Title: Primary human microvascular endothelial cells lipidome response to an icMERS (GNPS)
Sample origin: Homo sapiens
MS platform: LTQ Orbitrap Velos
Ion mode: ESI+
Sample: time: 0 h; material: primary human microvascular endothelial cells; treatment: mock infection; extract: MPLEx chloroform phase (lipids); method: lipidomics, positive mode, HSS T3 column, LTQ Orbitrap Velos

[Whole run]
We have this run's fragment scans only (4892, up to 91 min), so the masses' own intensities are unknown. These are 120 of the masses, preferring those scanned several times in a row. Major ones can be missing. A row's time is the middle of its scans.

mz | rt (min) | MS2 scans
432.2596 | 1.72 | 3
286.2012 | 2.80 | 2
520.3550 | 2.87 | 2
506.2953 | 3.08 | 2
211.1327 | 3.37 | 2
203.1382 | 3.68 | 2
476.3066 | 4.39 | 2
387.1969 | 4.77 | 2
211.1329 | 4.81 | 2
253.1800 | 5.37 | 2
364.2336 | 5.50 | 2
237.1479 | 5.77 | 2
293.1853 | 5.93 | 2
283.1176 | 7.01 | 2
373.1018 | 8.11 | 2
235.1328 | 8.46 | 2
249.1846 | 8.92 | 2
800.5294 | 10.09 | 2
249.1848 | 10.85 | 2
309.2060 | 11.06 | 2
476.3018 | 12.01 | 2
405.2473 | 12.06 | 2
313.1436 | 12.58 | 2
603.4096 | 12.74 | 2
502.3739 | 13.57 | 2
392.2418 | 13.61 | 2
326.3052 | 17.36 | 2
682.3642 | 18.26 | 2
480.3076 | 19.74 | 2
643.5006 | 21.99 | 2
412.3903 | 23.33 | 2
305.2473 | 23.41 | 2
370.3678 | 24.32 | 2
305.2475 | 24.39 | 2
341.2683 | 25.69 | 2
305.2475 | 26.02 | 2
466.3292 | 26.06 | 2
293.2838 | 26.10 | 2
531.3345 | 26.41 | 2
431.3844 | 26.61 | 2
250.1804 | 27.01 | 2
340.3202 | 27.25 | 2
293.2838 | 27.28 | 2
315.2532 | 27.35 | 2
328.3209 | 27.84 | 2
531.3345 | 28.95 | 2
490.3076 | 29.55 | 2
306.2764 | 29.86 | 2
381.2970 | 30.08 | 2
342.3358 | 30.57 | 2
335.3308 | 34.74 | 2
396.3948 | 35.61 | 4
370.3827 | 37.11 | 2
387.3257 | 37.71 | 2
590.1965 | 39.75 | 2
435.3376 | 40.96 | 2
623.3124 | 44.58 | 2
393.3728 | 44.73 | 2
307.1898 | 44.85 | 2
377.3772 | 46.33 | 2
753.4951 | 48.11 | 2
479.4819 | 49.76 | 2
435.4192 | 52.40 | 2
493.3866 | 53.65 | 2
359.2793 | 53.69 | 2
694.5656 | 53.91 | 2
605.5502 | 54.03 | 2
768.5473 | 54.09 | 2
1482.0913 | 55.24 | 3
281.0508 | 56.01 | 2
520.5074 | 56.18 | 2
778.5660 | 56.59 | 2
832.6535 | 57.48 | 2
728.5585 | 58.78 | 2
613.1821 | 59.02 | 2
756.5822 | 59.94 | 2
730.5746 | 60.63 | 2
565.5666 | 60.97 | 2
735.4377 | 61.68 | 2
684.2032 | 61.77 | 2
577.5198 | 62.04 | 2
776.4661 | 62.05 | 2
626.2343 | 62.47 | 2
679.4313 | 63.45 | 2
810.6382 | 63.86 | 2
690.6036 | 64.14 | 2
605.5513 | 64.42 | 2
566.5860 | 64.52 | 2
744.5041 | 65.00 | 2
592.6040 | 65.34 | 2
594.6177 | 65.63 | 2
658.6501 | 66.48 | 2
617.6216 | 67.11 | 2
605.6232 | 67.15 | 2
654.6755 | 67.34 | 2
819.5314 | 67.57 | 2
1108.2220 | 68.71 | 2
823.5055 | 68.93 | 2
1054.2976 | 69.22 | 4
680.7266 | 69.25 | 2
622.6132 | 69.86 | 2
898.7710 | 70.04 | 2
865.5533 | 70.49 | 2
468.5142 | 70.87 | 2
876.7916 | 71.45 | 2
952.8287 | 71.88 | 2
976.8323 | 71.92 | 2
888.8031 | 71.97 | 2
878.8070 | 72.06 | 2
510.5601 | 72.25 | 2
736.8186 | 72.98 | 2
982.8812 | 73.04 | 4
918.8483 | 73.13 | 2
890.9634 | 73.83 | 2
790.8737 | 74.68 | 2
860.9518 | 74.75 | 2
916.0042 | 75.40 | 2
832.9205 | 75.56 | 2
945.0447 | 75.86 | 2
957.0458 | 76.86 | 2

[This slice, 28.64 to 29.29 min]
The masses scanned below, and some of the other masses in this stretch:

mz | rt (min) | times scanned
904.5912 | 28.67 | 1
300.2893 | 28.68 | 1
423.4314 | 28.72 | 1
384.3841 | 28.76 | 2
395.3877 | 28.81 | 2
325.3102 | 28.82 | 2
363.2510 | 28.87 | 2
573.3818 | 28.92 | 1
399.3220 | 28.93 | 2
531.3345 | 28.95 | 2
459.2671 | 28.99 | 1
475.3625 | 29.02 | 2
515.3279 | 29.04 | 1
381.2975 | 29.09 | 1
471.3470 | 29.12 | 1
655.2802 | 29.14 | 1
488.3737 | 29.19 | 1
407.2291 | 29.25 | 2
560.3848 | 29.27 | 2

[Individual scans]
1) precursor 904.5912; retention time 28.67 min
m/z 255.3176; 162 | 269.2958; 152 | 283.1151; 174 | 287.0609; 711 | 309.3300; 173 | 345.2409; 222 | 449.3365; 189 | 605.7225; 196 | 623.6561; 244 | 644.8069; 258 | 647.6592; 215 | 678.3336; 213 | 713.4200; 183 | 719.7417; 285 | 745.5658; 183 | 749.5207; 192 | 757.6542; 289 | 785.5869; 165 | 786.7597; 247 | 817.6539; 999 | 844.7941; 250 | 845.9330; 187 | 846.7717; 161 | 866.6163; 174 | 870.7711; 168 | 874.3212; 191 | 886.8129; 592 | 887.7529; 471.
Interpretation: Best ion formula, uncertain: C47H87NO13P+. Some main peaks are unassigned, so the spectrum may be mixed.

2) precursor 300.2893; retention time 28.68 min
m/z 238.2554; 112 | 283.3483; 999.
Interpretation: The ion is C18H38NO2+. Some main peaks are unassigned, so the spectrum may be mixed.

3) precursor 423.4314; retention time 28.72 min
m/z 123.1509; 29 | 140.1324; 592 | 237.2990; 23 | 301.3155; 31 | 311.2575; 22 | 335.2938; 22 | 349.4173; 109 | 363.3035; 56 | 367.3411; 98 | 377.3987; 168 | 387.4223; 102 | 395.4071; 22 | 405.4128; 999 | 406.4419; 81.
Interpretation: Best ion formula, uncertain: C27H55N2O+. A better scan would help confirm this. Some main peaks are unassigned, so the spectrum may be mixed.

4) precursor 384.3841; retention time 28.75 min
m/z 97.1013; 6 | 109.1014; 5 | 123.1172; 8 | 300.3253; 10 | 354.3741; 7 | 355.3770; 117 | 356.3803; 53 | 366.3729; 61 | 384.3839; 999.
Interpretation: Mass differences fit H2O to 366.3729. Fragment formulas: 366.3729 C24H48NO+, 354.3741 C23H48NO+, 300.3253 C19H42NO+, 123.1172 C9H15+, 109.1014 C8H13+, 97.1013 C7H13+. Best ion formula, uncertain: C24H50NO2+.

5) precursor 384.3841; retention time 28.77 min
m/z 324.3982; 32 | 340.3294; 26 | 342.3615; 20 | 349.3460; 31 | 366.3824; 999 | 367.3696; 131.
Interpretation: The ion is C24H50NO2+. A better scan would help confirm this. Some main peaks are unassigned, so the spectrum may be mixed.

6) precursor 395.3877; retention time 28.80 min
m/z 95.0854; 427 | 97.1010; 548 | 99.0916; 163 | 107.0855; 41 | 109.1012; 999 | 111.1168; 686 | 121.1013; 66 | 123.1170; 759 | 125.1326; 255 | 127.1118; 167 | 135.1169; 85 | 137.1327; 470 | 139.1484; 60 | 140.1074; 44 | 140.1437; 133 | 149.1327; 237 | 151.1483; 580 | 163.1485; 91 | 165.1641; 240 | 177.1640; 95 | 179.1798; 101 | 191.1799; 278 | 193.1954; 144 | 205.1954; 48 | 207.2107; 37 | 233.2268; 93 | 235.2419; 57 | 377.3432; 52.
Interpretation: Peaks explained: 123.1170 C9H15+, 109.1012 C8H13+. C26H51O2+; most likely C26H50O2 as [M+H]+. No structure assigned.

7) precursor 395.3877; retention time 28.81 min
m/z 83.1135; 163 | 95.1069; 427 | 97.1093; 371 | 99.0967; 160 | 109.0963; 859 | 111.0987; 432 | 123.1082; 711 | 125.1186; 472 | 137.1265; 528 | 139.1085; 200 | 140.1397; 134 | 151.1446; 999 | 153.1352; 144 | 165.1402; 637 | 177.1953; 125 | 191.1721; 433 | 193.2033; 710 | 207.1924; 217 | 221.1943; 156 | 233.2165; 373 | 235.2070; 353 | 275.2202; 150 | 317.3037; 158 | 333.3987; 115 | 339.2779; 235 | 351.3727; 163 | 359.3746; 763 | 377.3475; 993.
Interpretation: The ion is C26H51O2+. A better scan would help confirm this. Some main peaks are unassigned, so the spectrum may be mixed.

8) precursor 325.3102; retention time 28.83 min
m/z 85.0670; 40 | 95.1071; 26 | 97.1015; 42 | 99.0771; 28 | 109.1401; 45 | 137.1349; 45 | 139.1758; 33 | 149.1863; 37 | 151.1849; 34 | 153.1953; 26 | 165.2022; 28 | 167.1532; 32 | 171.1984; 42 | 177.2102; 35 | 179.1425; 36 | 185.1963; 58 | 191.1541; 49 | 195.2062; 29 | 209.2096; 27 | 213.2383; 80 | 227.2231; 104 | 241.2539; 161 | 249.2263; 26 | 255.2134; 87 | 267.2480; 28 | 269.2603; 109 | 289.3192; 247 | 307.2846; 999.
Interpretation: The ion is C21H41O2+. A better scan would help confirm this. Some main peaks are unassigned, so the spectrum may be mixed.

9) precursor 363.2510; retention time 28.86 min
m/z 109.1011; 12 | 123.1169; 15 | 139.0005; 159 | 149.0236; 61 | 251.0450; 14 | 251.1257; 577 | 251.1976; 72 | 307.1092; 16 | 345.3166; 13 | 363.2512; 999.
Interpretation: Fragments: 251.1257 C12H20NaO4+, 139.0005 C4H4NaO4+. [M+Na]+ of C20H36O4; best candidate, uncertain: Bis(2-ethylhexyl), CCCCC(CC)COC(=O)C=CC(=O)OCC(CC)CCCC. Likely class: Fatty Acyls.
Chance of each structure for C20H36O4 [M+Na]+:
- Bis(2-ethylhexyl), CCCCC(CC)COC(=O)C=CC(=O)OCC(CC)CCCC, p=0.50
- 2-Butenedioic acid (2Z)-, dioctyl ester, CCCCCCCCOC(=O)C=CC(=O)OCCCCCCCC, p=0.07
- bis(6-methylheptyl) (Z)-but-2-enedioate, CC(C)CCCCCOC(=O)C=CC(=O)OCCCCCC(C)C, p=0.03
- none of these, p=0.40

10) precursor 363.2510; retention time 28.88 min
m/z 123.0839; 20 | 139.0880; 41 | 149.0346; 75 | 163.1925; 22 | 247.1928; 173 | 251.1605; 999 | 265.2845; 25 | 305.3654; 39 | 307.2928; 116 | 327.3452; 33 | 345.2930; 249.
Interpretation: The ion is C20H36NaO4+. A better scan would help confirm this.

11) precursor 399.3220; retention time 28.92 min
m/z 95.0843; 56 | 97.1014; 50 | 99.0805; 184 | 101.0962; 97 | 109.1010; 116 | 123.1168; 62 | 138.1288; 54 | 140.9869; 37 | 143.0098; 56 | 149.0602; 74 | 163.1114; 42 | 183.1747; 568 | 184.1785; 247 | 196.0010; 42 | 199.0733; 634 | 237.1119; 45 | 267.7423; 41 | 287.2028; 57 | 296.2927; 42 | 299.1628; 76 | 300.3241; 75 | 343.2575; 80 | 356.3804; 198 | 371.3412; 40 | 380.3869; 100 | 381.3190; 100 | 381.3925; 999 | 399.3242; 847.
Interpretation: Best ion formula, uncertain: C22H43N2O4+. This spectrum alone may not be enough to confirm it.

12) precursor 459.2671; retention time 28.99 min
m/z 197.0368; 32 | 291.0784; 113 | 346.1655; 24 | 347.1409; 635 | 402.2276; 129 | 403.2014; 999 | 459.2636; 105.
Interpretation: Best ion formula, uncertain: C27H40O4P+.

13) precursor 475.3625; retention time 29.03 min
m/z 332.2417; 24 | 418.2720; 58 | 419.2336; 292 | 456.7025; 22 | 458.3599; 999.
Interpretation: Formula candidates: C26H51O7+ 0.20. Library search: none.

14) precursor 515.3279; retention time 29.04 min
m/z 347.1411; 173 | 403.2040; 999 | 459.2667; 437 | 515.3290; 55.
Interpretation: Mass differences fit C4H8 to 459.2667. C31H48O4P+; most likely C31H47O4P as [M+H]+. No structure assigned.

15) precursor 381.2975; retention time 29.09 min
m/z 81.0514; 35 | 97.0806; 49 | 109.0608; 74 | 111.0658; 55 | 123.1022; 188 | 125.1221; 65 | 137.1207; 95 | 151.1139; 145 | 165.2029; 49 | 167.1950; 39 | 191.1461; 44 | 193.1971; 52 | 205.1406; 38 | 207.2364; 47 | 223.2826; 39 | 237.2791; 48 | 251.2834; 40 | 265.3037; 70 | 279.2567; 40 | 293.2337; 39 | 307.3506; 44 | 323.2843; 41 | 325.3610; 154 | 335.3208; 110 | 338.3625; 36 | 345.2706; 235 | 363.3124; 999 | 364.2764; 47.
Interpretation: Best ion formula, uncertain: C21H42NaO4+. A better scan would help confirm this. Some main peaks are unassigned, so the spectrum may be mixed.

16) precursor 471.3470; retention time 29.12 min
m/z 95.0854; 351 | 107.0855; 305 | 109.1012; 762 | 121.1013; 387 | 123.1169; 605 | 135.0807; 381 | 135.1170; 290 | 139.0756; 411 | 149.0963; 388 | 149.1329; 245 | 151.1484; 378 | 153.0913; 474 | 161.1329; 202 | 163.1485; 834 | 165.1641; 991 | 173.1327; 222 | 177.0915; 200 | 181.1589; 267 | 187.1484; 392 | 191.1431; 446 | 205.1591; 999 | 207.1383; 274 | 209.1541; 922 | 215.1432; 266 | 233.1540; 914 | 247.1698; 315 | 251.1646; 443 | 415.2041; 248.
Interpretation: The ion is C30H47O4+.

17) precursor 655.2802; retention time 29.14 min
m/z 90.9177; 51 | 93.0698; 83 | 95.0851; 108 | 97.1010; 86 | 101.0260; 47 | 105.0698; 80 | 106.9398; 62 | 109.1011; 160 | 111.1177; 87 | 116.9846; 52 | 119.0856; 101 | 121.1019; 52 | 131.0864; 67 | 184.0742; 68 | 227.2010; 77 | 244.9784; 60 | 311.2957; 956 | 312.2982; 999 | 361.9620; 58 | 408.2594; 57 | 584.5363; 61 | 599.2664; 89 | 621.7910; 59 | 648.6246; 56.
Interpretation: Small ions: 119.0856 C9H11+, 109.1011 C8H13+, 97.1010 C7H13+, 95.0851 C7H11+, 93.0698 C7H9+. No confident formula. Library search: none.

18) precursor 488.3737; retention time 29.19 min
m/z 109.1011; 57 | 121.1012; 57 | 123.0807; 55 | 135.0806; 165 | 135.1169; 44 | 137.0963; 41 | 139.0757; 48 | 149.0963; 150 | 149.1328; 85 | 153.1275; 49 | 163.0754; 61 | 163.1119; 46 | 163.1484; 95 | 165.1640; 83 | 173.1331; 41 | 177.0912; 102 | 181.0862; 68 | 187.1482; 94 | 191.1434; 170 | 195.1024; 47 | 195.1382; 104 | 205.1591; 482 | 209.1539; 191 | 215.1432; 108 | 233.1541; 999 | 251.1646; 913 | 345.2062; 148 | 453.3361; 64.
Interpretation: Fragment formulas: 251.1646 C15H23O3+, 233.1541 C15H21O2+, 209.1539 C13H21O2+, 205.1591 C14H21O+, 191.1434 C13H19O+, 135.0806 C9H11O+. The ion is C30H50NO4+.

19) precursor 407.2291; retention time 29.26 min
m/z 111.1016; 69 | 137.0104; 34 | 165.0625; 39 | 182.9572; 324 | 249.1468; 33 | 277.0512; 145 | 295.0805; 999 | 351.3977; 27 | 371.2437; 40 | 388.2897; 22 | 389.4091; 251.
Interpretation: Best ion formula, uncertain: C20H39O4S2+. A better scan would help confirm this. Some main peaks are unassigned, so the spectrum may be mixed.

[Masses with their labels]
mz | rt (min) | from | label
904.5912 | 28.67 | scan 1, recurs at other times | tentatively C47H87NO13P+ (the spectrum may be mixed) (perhaps background, or a peak's tail)
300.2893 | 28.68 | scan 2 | probably C18H38NO2+ (the spectrum may be mixed)
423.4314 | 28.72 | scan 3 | tentatively C27H55N2O+ (the spectrum may be mixed)
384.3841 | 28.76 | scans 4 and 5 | tentatively C24H50NO2+
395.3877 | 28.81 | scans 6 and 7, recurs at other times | probably C26H50O2 [M+H]+ (perhaps background, or a peak's tail)
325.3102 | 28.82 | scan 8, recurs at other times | probably C21H41O2+ (the spectrum may be mixed) (perhaps background, or a peak's tail)
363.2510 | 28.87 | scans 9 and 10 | tentatively Bis(2-ethylhexyl), C20H36O4 [M+Na]+, usually a lab contaminant
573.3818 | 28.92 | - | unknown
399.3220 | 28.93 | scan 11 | tentatively C22H43N2O4+
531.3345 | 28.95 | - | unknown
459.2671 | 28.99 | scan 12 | tentatively C27H40O4P+
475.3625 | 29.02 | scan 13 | unknown
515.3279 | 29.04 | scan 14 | probably C31H47O4P [M+H]+
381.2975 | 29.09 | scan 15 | tentatively C21H42NaO4+ (the spectrum may be mixed)
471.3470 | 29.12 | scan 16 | C30H47O4+
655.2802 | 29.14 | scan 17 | unknown
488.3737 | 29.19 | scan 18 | C30H50NO4+
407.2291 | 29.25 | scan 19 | tentatively C20H39O4S2+ (the spectrum may be mixed)
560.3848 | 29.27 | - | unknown